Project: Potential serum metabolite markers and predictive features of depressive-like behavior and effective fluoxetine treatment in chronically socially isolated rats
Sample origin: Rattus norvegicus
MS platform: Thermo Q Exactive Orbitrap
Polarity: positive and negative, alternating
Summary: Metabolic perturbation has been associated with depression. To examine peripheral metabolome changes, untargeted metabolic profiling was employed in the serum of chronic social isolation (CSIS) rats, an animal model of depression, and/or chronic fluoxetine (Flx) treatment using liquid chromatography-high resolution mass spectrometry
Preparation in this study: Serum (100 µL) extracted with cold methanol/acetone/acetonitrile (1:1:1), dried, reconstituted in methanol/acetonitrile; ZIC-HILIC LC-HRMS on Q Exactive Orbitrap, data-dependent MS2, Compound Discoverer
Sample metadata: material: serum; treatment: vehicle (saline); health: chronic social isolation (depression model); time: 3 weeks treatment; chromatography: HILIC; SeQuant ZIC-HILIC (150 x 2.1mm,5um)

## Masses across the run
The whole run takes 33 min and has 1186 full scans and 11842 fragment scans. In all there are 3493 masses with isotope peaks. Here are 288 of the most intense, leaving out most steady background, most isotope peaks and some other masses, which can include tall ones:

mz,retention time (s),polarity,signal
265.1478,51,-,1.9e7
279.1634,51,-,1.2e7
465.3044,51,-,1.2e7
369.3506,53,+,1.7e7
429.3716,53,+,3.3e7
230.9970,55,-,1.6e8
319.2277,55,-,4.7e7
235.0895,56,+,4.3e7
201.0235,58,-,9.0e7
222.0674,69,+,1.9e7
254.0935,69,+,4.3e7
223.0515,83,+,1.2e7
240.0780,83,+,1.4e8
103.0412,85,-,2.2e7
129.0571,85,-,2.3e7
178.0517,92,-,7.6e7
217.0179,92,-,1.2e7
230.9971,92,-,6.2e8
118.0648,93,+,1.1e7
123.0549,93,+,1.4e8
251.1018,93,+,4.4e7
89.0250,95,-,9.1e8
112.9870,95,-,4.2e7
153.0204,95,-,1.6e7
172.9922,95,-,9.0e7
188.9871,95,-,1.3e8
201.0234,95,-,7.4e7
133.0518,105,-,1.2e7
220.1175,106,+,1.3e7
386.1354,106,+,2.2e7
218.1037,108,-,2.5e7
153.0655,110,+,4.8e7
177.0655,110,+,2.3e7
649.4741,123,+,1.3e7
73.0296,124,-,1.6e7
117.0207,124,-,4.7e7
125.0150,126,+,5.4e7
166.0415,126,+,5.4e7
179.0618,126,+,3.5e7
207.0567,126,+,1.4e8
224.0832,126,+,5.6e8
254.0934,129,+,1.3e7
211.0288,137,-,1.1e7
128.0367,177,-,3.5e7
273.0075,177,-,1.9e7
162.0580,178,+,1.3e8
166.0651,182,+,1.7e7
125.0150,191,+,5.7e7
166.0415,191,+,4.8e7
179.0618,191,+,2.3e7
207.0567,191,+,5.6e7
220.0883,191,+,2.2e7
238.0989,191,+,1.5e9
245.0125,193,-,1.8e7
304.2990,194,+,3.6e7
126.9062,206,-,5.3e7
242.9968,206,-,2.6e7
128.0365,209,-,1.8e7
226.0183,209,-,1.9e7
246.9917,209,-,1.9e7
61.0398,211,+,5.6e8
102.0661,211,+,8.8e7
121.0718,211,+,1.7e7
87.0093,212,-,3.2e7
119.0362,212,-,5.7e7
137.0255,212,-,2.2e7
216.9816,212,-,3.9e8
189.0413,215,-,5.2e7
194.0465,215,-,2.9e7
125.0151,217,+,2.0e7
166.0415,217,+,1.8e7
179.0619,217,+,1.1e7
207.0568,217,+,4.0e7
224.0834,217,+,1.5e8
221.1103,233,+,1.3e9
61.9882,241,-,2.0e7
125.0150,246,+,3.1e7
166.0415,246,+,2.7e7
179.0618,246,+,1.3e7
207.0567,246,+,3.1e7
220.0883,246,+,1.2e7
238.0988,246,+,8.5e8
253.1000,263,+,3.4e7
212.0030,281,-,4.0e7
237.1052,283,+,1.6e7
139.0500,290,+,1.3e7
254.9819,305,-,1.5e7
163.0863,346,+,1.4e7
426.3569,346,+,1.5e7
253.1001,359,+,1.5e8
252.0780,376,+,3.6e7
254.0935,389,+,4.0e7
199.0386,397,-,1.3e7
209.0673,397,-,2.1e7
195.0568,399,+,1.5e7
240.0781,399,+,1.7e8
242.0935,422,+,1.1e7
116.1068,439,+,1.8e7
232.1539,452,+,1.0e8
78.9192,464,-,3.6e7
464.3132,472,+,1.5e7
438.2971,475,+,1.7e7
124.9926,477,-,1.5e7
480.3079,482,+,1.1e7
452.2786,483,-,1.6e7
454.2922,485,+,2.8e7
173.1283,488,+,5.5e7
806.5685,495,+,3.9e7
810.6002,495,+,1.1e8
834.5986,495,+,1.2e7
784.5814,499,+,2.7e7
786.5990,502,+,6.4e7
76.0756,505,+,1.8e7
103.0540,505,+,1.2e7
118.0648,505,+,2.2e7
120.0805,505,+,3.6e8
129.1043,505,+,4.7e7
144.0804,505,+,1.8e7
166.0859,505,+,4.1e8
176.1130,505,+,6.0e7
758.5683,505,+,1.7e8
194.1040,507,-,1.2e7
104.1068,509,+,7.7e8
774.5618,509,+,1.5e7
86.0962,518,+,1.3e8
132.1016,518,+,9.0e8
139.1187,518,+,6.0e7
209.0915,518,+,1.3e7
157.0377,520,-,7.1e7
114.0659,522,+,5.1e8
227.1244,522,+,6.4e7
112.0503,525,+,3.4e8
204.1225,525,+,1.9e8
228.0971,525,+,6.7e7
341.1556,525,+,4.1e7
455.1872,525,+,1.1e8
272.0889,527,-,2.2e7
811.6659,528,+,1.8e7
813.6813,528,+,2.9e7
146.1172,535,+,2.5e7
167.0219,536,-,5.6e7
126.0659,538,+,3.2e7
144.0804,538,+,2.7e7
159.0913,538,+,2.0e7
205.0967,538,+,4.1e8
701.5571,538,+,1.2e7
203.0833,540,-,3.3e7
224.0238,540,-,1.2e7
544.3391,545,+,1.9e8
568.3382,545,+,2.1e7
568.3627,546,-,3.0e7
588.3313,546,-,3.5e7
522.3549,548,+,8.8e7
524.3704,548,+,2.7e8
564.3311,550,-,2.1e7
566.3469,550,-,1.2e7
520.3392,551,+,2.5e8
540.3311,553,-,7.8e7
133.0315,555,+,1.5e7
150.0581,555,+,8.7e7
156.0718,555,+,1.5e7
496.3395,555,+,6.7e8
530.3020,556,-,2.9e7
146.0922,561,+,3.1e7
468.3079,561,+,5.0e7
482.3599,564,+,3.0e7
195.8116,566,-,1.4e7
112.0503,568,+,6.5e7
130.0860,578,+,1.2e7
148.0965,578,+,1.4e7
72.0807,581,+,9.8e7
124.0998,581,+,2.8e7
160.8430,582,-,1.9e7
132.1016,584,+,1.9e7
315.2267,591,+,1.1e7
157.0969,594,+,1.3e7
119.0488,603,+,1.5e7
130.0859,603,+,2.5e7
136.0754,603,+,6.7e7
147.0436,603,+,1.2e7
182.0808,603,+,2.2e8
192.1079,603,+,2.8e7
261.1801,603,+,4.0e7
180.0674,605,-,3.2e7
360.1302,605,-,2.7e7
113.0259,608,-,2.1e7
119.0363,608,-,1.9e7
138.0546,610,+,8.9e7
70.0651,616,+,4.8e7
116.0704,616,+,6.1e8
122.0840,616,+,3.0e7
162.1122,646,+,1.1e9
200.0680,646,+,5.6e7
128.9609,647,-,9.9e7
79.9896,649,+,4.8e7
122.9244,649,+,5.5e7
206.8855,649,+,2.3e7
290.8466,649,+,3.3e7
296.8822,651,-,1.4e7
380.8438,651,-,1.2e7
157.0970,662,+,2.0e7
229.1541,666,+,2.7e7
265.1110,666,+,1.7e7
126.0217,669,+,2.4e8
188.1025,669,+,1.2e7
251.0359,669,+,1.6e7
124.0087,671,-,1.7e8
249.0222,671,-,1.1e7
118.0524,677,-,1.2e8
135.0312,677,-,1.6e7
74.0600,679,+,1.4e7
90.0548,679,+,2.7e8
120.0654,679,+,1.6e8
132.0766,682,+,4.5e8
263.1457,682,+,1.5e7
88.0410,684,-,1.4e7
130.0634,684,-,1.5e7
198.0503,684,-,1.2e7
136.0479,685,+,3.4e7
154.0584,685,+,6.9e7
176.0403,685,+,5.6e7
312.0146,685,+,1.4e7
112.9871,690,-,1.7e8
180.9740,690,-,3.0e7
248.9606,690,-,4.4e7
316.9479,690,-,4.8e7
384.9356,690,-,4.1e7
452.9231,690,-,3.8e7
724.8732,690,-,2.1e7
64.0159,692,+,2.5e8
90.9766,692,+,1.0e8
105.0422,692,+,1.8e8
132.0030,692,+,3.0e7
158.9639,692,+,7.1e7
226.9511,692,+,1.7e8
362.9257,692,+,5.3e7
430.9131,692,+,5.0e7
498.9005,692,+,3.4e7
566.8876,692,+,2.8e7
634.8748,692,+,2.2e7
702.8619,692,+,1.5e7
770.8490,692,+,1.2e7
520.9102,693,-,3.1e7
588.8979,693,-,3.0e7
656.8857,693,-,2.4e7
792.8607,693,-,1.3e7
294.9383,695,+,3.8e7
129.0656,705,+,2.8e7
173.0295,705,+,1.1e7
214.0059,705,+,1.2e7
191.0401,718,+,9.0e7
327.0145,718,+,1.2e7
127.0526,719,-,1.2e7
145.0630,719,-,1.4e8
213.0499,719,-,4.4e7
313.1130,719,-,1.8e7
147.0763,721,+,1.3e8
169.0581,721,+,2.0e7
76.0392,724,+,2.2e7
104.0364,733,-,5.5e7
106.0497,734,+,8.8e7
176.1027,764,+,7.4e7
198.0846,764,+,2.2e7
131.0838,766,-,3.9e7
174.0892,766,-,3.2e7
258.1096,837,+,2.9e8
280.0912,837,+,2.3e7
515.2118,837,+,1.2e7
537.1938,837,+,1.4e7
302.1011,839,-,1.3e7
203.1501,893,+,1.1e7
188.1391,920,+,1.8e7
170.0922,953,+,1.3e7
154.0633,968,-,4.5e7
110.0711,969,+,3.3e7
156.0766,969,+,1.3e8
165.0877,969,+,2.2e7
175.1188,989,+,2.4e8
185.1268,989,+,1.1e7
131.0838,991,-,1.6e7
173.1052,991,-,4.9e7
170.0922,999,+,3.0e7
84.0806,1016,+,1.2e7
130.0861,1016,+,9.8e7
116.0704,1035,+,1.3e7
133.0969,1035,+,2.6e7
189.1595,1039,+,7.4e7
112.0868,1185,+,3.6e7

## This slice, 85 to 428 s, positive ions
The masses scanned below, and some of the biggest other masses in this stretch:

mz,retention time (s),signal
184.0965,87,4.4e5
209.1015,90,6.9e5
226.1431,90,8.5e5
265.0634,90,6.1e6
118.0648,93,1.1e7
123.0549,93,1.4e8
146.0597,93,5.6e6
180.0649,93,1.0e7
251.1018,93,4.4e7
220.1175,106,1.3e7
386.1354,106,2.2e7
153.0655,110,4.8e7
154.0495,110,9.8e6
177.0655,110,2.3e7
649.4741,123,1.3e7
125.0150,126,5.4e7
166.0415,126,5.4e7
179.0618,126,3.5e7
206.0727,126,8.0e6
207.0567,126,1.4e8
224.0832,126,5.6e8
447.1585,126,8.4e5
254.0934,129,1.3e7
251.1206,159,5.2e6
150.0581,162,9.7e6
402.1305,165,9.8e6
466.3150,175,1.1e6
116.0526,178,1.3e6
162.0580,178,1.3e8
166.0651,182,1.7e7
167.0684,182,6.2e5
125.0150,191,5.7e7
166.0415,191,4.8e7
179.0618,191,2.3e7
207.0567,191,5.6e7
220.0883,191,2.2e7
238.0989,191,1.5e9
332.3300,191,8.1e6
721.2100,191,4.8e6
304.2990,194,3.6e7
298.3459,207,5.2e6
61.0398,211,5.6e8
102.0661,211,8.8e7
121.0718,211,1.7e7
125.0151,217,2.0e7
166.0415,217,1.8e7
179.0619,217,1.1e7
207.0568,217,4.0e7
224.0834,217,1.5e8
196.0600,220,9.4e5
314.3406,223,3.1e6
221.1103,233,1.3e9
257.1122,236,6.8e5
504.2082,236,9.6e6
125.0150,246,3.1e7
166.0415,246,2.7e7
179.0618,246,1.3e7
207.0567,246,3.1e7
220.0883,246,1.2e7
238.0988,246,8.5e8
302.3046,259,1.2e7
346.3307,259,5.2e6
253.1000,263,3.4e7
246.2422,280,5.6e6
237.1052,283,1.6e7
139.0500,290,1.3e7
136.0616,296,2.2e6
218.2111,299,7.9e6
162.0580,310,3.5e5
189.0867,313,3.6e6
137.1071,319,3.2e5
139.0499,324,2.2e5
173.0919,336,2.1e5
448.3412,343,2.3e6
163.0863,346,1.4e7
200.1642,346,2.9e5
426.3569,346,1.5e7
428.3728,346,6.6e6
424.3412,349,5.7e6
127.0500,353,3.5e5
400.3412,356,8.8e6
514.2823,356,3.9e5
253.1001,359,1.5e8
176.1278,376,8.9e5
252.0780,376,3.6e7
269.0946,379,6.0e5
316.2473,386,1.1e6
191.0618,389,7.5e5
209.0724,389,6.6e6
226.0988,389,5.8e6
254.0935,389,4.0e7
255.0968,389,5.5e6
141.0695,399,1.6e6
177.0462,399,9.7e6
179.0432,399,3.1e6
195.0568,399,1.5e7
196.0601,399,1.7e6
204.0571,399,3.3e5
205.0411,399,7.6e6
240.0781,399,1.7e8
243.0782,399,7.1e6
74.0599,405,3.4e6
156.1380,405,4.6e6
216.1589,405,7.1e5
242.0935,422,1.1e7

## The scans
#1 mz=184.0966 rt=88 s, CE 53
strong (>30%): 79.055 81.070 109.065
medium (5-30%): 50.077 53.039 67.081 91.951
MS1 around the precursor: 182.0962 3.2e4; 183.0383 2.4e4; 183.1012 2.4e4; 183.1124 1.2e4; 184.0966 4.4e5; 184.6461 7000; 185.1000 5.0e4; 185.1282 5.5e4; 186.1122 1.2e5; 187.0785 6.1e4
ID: Composition C9H14NO3+; not identified further. Confidence 1.00. Likely class: Carboxylic acids and derivatives.
Annotated peaks:
- m/z 53.039 C4H5+
- m/z 79.055 C6H7+
- m/z 81.070 C6H9+
- m/z 109.065 C7H9O+ (C2H5NO2 lost)

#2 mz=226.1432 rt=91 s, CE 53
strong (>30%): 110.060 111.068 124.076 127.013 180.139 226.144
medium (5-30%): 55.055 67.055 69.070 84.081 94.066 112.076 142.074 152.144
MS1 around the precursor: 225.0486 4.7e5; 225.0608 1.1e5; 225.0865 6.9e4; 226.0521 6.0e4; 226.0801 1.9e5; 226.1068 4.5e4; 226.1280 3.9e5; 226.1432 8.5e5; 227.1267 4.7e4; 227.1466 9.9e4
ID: C12H20NO3+; most likely C12H19NO3 as [M+H]+. No structure assigned. Confidence 0.88. Likely class: Carboxylic acids and derivatives.
Annotated peaks:
- m/z 55.055 C4H7+
- m/z 67.055 C5H7+
- m/z 69.070 C5H9+
- m/z 84.081 C5H10N+
- m/z 94.066 C6H8N+
- m/z 110.060 C6H8NO+
- m/z 112.076 C6H10NO+
- m/z 124.076 C7H10NO+
- m/z 152.144 C10H18N+ (C2H2O3 lost)
- m/z 180.139 C11H18NO+ (CH2O2 lost)
- m/z 226.144 C12H20NO3+ precursor
Ranked candidates for C12H19NO3 [M+H]+:
- C=CC12CCC(=O)N1C(C(C)(C)C)OC2O 0.10
- not listed 0.90

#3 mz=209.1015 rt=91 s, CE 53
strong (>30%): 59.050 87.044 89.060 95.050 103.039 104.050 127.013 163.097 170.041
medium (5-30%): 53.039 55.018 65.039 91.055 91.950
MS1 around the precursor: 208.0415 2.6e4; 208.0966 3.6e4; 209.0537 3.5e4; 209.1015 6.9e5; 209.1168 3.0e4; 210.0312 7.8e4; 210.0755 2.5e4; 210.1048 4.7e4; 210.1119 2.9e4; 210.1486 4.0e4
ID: Composition C8H17O6+; not identified further. Confidence 0.91.
Annotated peaks:
- m/z 53.039 C4H5+
- m/z 55.018 C3H3O+
- m/z 59.050 C3H7O+
- m/z 65.039 C5H5+
- m/z 87.044 C4H7O2+
- m/z 89.060 C4H9O2+
- m/z 91.055 C7H7+
- m/z 95.050 C6H7O+
- m/z 103.039 C4H7O3+
- m/z 163.097 C7H15O4+ (CH2O2 lost)

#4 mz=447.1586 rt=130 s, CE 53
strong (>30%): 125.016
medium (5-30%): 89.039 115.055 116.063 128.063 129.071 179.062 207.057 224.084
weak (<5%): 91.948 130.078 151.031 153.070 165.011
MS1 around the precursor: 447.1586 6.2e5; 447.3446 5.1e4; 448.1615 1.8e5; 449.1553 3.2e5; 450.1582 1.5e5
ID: Composition C24H29Cl2N2O2+; not identified further. Confidence 0.96.
Annotated peaks:
- m/z 89.039 C7H5+
- m/z 115.055 C9H7+
- m/z 125.016 C7H6Cl+
- m/z 129.071 C10H9+
- m/z 153.070 C12H9+
- m/z 165.011 C9H6ClO+
- m/z 179.062 C11H12Cl+
- m/z 207.057 C12H12ClO+
- m/z 224.084 C12H15ClNO+

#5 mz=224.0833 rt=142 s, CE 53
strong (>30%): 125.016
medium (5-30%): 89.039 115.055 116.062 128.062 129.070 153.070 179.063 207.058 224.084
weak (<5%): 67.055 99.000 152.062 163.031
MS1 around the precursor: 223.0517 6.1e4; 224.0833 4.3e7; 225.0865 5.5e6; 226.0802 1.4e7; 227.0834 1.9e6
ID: Tentative: Norketamine (C12H14ClNO, [M+H]+), NC1(c2ccccc2Cl)CCCCC1=O, or a close isomer. Class: Benzenoids > Benzene and substituted derivatives.
Annotated peaks:
- m/z 67.055 C5H7+
- m/z 115.055 C9H7+
- m/z 125.016 C7H6Cl+ (C5H9NO lost)
- m/z 129.070 C10H9+ (C2H6ClNO lost)
- m/z 163.031 C10H8Cl+ (C2H7NO lost)
- m/z 179.063 C11H12Cl+ (CH3NO lost)
- m/z 207.058 C12H12ClO+ (NH3 lost)
- m/z 224.084 C12H15ClNO+ precursor

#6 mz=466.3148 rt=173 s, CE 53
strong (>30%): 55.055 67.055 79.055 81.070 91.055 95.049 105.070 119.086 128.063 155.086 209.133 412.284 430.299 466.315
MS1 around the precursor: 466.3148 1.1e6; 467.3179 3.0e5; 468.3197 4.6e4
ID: Composition C26H44NO6+; not identified further. Confidence 1.00. Likely class: Steroids and steroid derivatives.
Annotated peaks:
- m/z 55.055 C4H7+
- m/z 67.055 C5H7+
- m/z 79.055 C6H7+
- m/z 81.070 C6H9+
- m/z 91.055 C7H7+
- m/z 95.049 C6H7O+
- m/z 105.070 C8H9+
- m/z 119.086 C9H11+
- m/z 128.063 C10H8+•
- m/z 155.086 C12H11+
- m/z 209.133 C16H17+
- m/z 412.284 C23H40O6+•
- m/z 466.315 C26H44NO6+ precursor

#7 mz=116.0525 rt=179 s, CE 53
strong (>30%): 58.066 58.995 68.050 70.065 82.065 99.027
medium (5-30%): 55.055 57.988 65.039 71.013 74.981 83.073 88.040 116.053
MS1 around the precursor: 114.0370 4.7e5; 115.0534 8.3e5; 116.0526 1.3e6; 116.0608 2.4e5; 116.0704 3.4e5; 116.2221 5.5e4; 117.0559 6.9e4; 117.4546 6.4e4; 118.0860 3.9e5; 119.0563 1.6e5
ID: Best ion formula, uncertain: C5H10NS+. Confidence 0.89.
Annotated peaks:
- m/z 55.055 C4H7+ (CH3NS lost)
- m/z 58.066 C3H8N+ (C2H2S lost)
- m/z 58.995 C2H3S+ (C3H7N lost)
- m/z 65.039 C5H5+
- m/z 68.050 C4H6N+ (CH4S lost)
- m/z 70.065 C4H8N+ (CH2S lost)
- m/z 82.065 C5H8N+ (H2S lost)
- m/z 99.027 C5H7S+ (NH3 lost)
- m/z 116.053 C5H10NS+ precursor

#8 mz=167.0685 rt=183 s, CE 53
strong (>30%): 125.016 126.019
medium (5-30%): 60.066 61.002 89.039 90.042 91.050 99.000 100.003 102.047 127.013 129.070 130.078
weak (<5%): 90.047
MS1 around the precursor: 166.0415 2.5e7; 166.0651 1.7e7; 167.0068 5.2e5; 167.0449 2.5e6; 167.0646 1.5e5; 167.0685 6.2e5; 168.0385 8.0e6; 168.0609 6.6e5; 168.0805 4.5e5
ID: No confident match or formula. The spectrum may be mixed.

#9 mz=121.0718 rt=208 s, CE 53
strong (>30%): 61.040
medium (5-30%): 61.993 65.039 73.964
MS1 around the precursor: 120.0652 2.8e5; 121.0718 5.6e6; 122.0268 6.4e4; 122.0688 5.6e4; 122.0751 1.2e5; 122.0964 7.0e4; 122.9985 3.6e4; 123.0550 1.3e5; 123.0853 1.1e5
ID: Composition C2H9N4O2+; not identified further. Confidence 0.92.

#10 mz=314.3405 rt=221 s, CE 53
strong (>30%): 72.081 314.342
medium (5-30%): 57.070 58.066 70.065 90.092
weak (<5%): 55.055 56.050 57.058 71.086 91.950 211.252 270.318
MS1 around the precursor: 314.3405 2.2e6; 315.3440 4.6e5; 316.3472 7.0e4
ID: Likely hexadecyl-(2-hydroxyethyl)-dimethylazanium, CCCCCCCCCCCCCCCC[N+](C)(C)CCO or a close isomer (C20H44NO, [M]+). Confidence 0.72. Likely class: Organonitrogen compounds.
Annotated peaks:
- m/z 57.070 C4H9+
- m/z 58.066 C3H8N+
- m/z 70.065 C4H8N+
- m/z 71.086 C5H11+
- m/z 72.081 C4H10N+
- m/z 90.092 C4H12NO+
- m/z 314.342 C20H44NO+ precursor

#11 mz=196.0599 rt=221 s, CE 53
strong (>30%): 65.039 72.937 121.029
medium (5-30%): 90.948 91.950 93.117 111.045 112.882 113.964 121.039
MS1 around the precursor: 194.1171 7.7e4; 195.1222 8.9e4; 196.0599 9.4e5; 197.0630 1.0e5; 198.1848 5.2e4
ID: Composition C9H10NO4+; not identified further. Confidence 1.00.
Annotated peaks:
- m/z 65.039 C5H5+
- m/z 111.045 C6H7O2+ (C3H3NO2 lost)
- m/z 121.029 C7H5O2+ (C2H5NO2 lost)

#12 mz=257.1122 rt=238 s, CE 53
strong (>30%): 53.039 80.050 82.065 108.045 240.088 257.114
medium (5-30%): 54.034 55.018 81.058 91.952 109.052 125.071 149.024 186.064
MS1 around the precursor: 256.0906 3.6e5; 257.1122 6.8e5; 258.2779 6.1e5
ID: Composition C11H17N2O5+; not identified further. Confidence 1.00.
Annotated peaks:
- m/z 53.039 C4H5+
- m/z 54.034 C3H4N+
- m/z 55.018 C3H3O+
- m/z 80.050 C5H6N+
- m/z 82.065 C5H8N+
- m/z 108.045 C6H6NO+
- m/z 125.071 C6H9N2O+
- m/z 149.024 C8H5O3+
- m/z 240.088 C11H14NO5+ (NH3 lost)
- m/z 257.114 C11H17N2O5+ precursor

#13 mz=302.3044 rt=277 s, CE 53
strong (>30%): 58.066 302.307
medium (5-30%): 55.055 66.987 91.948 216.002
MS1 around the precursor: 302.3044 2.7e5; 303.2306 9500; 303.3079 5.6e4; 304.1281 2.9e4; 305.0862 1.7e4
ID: Best ion formula, uncertain: C18H40NO2+. Confidence 0.77.
Annotated peaks:
- m/z 55.055 C4H7+
- m/z 58.066 C3H8N+
- m/z 302.307 C18H40NO2+ precursor

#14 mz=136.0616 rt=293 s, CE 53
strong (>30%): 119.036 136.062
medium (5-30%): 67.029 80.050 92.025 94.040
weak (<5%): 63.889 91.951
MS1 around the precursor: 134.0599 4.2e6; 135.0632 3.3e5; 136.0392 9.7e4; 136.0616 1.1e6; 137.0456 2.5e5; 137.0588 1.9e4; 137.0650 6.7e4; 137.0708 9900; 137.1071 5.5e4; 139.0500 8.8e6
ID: Composition C5H6N5+; not identified further. Confidence 1.00. Likely class: Imidazopyrimidines.
Annotated peaks:
- m/z 67.029 C3H3N2+ (C2H3N3 lost)
- m/z 92.025 C4H2N3+ (CH4N2 lost)
- m/z 94.040 C4H4N3+ (CH2N2 lost)
- m/z 119.036 C5H3N4+ (NH3 lost)
- m/z 136.062 C5H6N5+ precursor

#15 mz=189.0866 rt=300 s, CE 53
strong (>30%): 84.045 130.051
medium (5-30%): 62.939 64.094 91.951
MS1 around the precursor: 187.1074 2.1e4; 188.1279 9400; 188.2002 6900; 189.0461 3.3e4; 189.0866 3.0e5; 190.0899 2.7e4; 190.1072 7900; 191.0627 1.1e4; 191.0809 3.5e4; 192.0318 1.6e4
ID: Composition C7H13N2O4+; not identified further. Confidence 1.00. Likely class: Carboxylic acids and derivatives.
Annotated peaks:
- m/z 84.045 C4H6NO+
- m/z 130.051 C5H8NO3+ (C2H5NO lost)
Ranked candidates for C7H12N2O4 [M+H]+:
- Aceglutamide, CC(=O)NC(CCC(N)=O)C(=O)O 0.11
- not listed 0.89

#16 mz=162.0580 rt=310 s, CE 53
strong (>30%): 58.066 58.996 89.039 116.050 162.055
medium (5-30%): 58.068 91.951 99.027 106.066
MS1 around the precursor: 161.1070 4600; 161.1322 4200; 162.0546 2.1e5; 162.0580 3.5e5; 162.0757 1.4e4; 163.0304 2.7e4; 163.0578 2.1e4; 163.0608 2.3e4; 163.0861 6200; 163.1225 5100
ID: Unknown.

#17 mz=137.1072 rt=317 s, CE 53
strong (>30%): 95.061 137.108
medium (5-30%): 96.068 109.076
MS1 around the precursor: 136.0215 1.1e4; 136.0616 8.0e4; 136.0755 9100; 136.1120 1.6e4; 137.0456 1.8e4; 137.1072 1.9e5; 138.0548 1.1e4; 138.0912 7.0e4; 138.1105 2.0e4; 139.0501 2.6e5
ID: Composition C8H13N2+; not identified further. Confidence 1.00.
Annotated peaks:
- m/z 95.061 C5H7N2+ (C3H6 lost)
- m/z 109.076 C6H9N2+ (C2H4 lost)
- m/z 137.108 C8H13N2+ precursor

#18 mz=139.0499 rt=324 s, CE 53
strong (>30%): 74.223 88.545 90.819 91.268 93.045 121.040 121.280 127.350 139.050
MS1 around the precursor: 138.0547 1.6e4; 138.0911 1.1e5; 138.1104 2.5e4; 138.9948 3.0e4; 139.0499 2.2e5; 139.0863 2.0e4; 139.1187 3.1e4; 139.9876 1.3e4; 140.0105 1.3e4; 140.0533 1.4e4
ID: [M+H]+ of C6H6N2O2; best candidate, uncertain: Urocanic acid, O=C(O)C=Cc1cnc[nH]1.

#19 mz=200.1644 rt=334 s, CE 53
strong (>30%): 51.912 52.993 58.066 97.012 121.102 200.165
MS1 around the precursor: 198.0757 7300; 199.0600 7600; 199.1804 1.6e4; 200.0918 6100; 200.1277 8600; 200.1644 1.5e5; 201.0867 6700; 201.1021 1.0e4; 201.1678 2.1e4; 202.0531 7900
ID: Composition C11H22NO2+; not identified further. Confidence 0.91.
Annotated peaks:
- m/z 58.066 C3H8N+
- m/z 121.102 C9H13+
- m/z 200.165 C11H22NO2+ precursor

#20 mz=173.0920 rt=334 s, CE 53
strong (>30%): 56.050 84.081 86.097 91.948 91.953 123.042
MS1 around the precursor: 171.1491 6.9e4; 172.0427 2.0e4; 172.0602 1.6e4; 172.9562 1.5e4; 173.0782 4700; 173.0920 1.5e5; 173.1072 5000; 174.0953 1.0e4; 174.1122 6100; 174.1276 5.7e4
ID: Composition C7H13N2O3+; not identified further. Confidence 0.99.
Annotated peaks:
- m/z 56.050 C3H6N+
- m/z 84.081 C5H10N+ (C2H3NO3 lost)
- m/z 86.097 C5H12N+ (C2HNO3 lost)

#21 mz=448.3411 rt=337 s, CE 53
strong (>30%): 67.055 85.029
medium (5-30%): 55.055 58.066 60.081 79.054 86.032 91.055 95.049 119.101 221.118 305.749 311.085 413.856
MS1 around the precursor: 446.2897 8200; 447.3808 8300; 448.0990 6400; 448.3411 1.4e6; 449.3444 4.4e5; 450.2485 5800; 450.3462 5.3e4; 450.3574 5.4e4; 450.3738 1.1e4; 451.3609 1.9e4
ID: Composition C27H46NO4+; not identified further. Confidence 1.00. Likely class: Fatty Acyls.
Annotated peaks:
- m/z 55.055 C4H7+
- m/z 58.066 C3H8N+
- m/z 60.081 C3H10N+
- m/z 67.055 C5H7+
- m/z 79.054 C6H7+
- m/z 85.029 C4H5O2+
- m/z 91.055 C7H7+
- m/z 95.049 C6H7O+
- m/z 221.118 C13H17O3+

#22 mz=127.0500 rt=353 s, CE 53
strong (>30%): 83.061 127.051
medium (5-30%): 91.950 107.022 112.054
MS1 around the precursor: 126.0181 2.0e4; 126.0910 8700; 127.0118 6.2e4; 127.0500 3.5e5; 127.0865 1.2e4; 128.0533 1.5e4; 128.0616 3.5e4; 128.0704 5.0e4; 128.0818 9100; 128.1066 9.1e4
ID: C5H7N2O2+; most likely C5H6N2O2 as [M+H]+. No structure assigned. Confidence 0.72.
Annotated peaks:
- m/z 83.061 C4H7N2+ (CO2 lost)
- m/z 127.051 C5H7N2O2+ precursor
Ranked candidates for C5H6N2O2 [M+H]+:
- 1-methyl-imidazole-2-carboxylic acid, Cn1ccnc1C(=O)O 0.06
- 1-Imidazoleacetic acid, O=C(O)Cn1ccnc1 0.04
- not listed 0.90

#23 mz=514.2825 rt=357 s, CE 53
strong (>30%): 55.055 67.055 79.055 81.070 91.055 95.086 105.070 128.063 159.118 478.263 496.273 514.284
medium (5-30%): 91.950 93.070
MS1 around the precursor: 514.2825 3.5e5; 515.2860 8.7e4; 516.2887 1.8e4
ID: Formula only (level 4): ion C26H44NO7S+; adduct uncertain.
Annotated peaks:
- m/z 55.055 C4H7+
- m/z 67.055 C5H7+
- m/z 79.055 C6H7+
- m/z 81.070 C6H9+
- m/z 91.055 C7H7+
- m/z 93.070 C7H9+
- m/z 95.086 C7H11+
- m/z 105.070 C8H9+
- m/z 128.063 C10H8+•
- m/z 159.118 C12H15+
- m/z 478.263 C26H40NO5S+ (2 H2O lost)
- m/z 514.284 C26H44NO7S+ precursor

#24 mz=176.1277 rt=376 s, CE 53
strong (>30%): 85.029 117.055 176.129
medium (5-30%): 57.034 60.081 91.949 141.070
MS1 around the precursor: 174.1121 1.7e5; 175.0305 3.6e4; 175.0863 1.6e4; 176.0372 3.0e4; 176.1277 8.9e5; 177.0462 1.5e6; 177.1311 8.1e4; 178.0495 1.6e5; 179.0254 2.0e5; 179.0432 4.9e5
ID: C8H18NO3+; most likely C8H18NO3 as [M]+. No structure assigned. Confidence 0.79.
Annotated peaks:
- m/z 57.034 C3H5O+
- m/z 60.081 C3H10N+
- m/z 85.029 C4H5O2+
- m/z 117.055 C5H9O3+ (C3H9N lost)
- m/z 176.129 C8H18NO3+ precursor
Ranked candidates for C8H18NO3 [M]+:
- [(2R)-2-hydroxy-4-methoxy-4-oxobutyl]-trimethylazanium, COC(=O)CC(O)C[N+](C)(C)C 0.49
- not listed 0.51

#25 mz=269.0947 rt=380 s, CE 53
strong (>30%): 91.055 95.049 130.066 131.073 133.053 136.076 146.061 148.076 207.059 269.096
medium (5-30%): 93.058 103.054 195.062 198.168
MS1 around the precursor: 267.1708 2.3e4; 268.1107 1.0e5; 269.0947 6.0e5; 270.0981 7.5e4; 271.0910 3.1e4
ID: Best ion formula, uncertain: C12H17N2O3S+. Confidence 0.67.
Annotated peaks:
- m/z 91.055 C7H7+
- m/z 95.049 C6H7O+
- m/z 103.054 C8H7+
- m/z 130.066 C9H8N+
- m/z 131.073 C9H9N+•
- m/z 133.053 C8H7NO+•
- m/z 136.076 C8H10NO+
- m/z 146.061 C9H8NO+
- m/z 148.076 C9H10NO+
- m/z 207.059 C10H11N2OS+ (C2H6O2 lost)
- m/z 269.096 C12H17N2O3S+ precursor

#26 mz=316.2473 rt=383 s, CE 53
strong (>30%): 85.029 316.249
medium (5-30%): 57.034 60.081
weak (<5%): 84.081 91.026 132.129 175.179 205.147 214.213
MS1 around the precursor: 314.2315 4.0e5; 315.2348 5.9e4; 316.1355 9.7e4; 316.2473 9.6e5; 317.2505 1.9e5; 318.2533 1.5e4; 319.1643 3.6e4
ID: Composition C17H34NO4+; not identified further. Confidence 1.00. Likely class: Fatty Acyls.
Annotated peaks:
- m/z 57.034 C3H5O+
- m/z 60.081 C3H10N+
- m/z 85.029 C4H5O2+
- m/z 316.249 C17H34NO4+ precursor

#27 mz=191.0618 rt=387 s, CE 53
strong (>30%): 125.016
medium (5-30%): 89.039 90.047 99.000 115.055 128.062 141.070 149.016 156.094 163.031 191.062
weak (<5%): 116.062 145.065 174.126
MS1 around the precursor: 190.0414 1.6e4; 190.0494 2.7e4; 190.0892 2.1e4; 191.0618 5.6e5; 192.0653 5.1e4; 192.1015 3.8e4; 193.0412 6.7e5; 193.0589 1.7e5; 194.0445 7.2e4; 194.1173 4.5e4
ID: Composition C12H12Cl+; not identified further. Confidence 0.96. Likely class: Benzene and substituted derivatives.
Annotated peaks:
- m/z 89.039 C7H5+
- m/z 99.000 C5H4Cl+ (C7H8 lost)
- m/z 115.055 C9H7+ (C3H5Cl lost)
- m/z 125.016 C7H6Cl+ (C5H6 lost)
- m/z 128.062 C10H8+•
- m/z 141.070 C11H9+ (CH3Cl lost)
- m/z 149.016 C9H6Cl+ (C3H6 lost)
- m/z 156.094 C12H12+•
- m/z 163.031 C10H8Cl+ (C2H4 lost)
- m/z 191.062 C12H12Cl+ precursor

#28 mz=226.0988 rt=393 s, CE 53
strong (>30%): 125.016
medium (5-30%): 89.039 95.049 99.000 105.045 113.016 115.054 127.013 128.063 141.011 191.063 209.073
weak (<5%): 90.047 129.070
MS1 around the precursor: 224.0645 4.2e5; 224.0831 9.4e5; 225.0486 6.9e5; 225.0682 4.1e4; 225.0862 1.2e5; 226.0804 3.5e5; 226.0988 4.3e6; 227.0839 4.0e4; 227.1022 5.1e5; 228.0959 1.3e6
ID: Composition C12H17ClNO+; not identified further. Confidence 0.95.
Annotated peaks:
- m/z 89.039 C7H5+
- m/z 95.049 C6H7O+
- m/z 99.000 C5H4Cl+
- m/z 113.016 C6H6Cl+
- m/z 115.054 C9H7+
- m/z 125.016 C7H6Cl+
- m/z 141.011 C7H6ClO+ (C5H11N lost)
- m/z 191.063 C12H12Cl+ (H2O + NH3 lost)
- m/z 209.073 C12H14ClO+ (NH3 lost)

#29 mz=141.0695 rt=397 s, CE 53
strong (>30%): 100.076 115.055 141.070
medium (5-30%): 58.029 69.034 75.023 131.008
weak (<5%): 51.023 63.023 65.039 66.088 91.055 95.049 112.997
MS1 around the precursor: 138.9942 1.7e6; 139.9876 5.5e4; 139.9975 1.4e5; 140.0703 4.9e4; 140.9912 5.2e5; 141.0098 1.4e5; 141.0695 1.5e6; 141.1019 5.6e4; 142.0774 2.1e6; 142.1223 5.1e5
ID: Composition C11H9+; not identified further. Possibly formed in the source. Confidence 0.97.
Annotated peaks:
- m/z 63.023 C5H3+ (C6H6 lost)
- m/z 91.055 C7H7+ (C4H2 lost)
- m/z 115.055 C9H7+ (C2H2 lost)
- m/z 141.070 C11H9+ precursor

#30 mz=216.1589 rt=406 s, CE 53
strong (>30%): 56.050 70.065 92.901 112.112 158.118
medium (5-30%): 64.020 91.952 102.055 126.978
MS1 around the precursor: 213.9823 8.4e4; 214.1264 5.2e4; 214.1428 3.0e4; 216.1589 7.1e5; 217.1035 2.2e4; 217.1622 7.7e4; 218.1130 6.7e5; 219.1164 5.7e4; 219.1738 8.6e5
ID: C11H22NO3+; most likely C11H21NO3 as [M+H]+. No structure assigned. Confidence 0.97.
Annotated peaks:
- m/z 56.050 C3H6N+
- m/z 70.065 C4H8N+
- m/z 102.055 C4H8NO2+
- m/z 112.112 C7H14N+
- m/z 158.118 C8H16NO2+ (C3H6O lost)
Ranked candidates for C11H21NO3 [M+H]+:
- CC(=O)CC(C)NC(CC(C)C)C(=O)O 0.20
- CCC(C)C(NC(C)CC(C)=O)C(=O)O 0.09
- not listed 0.71

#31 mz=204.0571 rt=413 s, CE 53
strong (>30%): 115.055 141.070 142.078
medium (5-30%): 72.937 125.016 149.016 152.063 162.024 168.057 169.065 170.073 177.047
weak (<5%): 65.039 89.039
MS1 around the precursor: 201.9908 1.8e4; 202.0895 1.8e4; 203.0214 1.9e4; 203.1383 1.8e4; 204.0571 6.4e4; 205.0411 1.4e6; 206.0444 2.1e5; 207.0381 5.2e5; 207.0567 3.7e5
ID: Composition C12H11ClN+; not identified further. This ion alone may not settle the call. Confidence 0.92.
Annotated peaks:
- m/z 65.039 C5H5+
- m/z 89.039 C7H5+
- m/z 115.055 C9H7+ (C3H4ClN lost)
- m/z 125.016 C7H6Cl+ (C5H5N lost)
- m/z 141.070 C11H9+ (CH2ClN lost)
- m/z 142.078 C11H10+•
- m/z 149.016 C9H6Cl+ (C3H5N lost)
- m/z 152.063 C12H8+•
- m/z 177.047 C11H10Cl+ (HCN lost)

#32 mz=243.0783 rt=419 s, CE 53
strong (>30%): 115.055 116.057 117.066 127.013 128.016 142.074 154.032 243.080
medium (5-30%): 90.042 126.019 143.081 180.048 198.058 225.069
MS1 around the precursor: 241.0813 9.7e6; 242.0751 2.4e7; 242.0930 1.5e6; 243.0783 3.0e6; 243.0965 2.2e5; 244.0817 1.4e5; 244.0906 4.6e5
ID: Mass differences fit H2O to 225.069, CH3NO to 198.058.

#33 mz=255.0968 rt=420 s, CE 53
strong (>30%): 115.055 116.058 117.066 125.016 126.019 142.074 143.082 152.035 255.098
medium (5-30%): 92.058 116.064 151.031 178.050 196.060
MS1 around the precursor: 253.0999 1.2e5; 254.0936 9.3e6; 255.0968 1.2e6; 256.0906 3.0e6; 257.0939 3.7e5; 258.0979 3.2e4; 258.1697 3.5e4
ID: Composition C13H17ClNO2+; not identified further. What was isolated is the M+1 isotope of that ion.

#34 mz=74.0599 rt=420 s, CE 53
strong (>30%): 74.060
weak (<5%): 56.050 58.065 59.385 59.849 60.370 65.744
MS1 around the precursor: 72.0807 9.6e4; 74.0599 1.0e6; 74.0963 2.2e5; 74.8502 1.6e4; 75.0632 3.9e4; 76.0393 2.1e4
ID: Composition C3H8NO+; not identified further. This scan alone may not settle the call.

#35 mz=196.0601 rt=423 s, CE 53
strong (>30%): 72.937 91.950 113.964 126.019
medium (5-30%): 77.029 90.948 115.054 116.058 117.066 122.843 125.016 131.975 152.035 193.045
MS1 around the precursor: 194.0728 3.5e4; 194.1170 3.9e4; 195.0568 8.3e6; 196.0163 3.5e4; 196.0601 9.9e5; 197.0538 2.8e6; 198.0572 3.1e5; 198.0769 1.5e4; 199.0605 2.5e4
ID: Composition C11H12ClO+; not identified further. What was isolated is the M+1 isotope of that ion.

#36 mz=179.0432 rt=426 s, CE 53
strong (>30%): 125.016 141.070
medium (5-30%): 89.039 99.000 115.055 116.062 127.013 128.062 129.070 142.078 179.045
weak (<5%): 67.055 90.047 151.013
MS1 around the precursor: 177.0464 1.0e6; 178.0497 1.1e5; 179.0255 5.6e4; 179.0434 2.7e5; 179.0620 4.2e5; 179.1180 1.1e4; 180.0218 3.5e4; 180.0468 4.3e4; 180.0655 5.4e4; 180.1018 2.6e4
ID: Best ion formula, uncertain: C11H10Cl+. What was isolated is the M+2 isotope of that ion. Confidence 0.89. The spectrum may be mixed.

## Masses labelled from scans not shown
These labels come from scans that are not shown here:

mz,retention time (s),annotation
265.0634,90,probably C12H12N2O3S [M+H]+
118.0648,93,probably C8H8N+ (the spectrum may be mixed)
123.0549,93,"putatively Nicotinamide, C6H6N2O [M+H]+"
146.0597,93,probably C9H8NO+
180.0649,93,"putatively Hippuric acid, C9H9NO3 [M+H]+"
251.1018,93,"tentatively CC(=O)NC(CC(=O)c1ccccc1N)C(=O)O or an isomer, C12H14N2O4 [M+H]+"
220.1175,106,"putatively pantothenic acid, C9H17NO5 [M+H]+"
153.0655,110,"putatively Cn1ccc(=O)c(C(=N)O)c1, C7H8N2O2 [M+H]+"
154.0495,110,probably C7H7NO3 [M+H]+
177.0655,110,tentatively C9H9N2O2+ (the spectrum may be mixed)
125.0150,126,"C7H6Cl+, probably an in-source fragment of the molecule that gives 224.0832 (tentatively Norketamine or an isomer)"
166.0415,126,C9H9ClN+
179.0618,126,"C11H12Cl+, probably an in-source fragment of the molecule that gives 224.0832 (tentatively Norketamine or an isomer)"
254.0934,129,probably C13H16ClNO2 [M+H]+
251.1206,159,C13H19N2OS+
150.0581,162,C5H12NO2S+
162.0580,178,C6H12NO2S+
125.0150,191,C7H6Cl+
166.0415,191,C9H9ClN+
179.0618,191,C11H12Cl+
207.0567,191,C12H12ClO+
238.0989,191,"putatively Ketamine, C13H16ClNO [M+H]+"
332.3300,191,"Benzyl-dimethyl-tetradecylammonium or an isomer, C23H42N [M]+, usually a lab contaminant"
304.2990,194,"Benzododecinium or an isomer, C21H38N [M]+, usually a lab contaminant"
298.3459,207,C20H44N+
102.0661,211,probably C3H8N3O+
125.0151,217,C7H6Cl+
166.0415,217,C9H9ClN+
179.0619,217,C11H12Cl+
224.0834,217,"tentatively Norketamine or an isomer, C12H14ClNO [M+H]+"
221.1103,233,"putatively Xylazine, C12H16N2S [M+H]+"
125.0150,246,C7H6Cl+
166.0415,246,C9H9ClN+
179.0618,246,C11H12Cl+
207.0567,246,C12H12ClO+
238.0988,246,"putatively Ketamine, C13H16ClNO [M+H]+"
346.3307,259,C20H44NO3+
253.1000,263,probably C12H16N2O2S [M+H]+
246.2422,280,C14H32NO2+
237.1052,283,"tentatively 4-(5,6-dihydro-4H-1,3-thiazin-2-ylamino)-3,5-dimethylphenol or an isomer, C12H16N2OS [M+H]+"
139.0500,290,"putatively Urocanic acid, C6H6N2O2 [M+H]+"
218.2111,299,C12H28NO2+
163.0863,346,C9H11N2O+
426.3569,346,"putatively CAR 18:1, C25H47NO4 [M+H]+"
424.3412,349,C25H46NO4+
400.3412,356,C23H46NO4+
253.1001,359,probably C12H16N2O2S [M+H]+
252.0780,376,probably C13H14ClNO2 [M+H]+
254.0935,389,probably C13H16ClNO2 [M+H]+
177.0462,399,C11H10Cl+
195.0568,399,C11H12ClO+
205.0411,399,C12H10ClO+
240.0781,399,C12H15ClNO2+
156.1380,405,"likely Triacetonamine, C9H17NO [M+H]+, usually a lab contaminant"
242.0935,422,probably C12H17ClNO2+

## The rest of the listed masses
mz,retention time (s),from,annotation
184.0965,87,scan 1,C9H14NO3+
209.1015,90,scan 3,C8H17O6+
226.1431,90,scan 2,probably C12H19NO3 [M+H]+
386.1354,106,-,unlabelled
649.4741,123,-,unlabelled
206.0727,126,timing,probably [M+H-H2O]+ of the molecule that gives 224.0832 (tentatively Norketamine or an isomer)
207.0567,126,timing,probably [M+H-NH3]+ of the molecule that gives 224.0832 (tentatively Norketamine or an isomer)
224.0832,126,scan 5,"tentatively Norketamine or an isomer, C12H14ClNO [M+H]+"
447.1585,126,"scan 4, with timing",probably [2M+H]+ of the molecule that gives 224.0832 (tentatively Norketamine or an isomer)
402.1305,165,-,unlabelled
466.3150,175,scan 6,C26H44NO6+
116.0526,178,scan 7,tentatively C5H10NS+
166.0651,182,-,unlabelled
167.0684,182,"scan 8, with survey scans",probably an isotope peak of 166.0651
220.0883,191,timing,probably [M+H-H2O]+ of the molecule that gives 238.0989 (putatively Ketamine)
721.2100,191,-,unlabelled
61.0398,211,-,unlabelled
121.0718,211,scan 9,C2H9N4O2+
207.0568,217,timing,probably [M+H-NH3]+ of the molecule that gives 224.0834 (tentatively Norketamine or an isomer)
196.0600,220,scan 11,C9H10NO4+
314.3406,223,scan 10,"likely hexadecyl-(2-hydroxyethyl)-dimethylazanium or an isomer, C20H44NO [M]+, usually a lab contaminant"
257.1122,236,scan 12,C11H17N2O5+
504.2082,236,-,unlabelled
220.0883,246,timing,probably [M+H-H2O]+ of the molecule that gives 238.0988 (putatively Ketamine)
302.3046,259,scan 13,tentatively C18H40NO2+
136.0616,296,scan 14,C5H6N5+
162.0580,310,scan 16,unlabelled
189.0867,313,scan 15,C7H13N2O4+
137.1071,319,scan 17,C8H13N2+
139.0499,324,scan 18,"tentatively Urocanic acid, C6H6N2O2 [M+H]+"
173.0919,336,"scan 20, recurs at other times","C7H13N2O3+ (perhaps background, or a peak's tail)"
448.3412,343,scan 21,C27H46NO4+
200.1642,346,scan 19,C11H22NO2+
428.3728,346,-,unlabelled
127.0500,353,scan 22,probably C5H6N2O2 [M+H]+
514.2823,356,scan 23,C26H44NO7S+
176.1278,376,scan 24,probably C8H18NO3 [M]+
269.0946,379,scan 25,tentatively C12H17N2O3S+
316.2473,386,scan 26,C17H34NO4+
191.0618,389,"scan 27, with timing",probably [M+H-H2O]+ of the molecule that gives 226.0988 (C12H13ClO)
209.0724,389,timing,probably [M+H]+ of the molecule that gives 226.0988 (C12H13ClO)
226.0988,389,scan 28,"C12H17ClNO+, which with 209.0724 and 191.0618 fits [M+NH4]+ of C12H13ClO"
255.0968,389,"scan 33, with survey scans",probably an isotope peak of 254.0935
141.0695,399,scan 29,probably C11H9+
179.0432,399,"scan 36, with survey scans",probably an isotope peak of 177.0462
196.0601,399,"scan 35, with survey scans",probably an isotope peak of 195.0568
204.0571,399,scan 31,probably C12H11ClN+
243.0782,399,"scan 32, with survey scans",probably an isotope peak of 240.0781
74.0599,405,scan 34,probably C3H8NO+
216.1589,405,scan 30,probably C11H21NO3 [M+H]+

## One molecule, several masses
- At 126 s, 6 masses probably come from one molecule, tentatively Norketamine or an isomer (C12H14ClNO): 224.0832 [M+H]+, 206.0727 [M+H-H2O]+, 447.1585 [2M+H]+, 207.0567 [M+H-NH3]+, 125.0150 fragment and 179.0618 fragment.
- At 191 s, 2 masses probably come from one molecule, putatively Ketamine (C13H16ClNO): 238.0989 [M+H]+ and 220.0883 [M+H-H2O]+.
- At 217 s, 2 masses probably come from one molecule, tentatively Norketamine or an isomer (C12H14ClNO): 224.0834 [M+H]+ and 207.0568 [M+H-NH3]+.
- At 246 s, 2 masses probably come from one molecule, putatively Ketamine (C13H16ClNO): 238.0988 [M+H]+ and 220.0883 [M+H-H2O]+.
- At 389 s, 3 masses probably come from one molecule, C12H13ClO: 226.0988 [M+NH4]+, 209.0724 [M+H]+ and 191.0618 [M+H-H2O]+.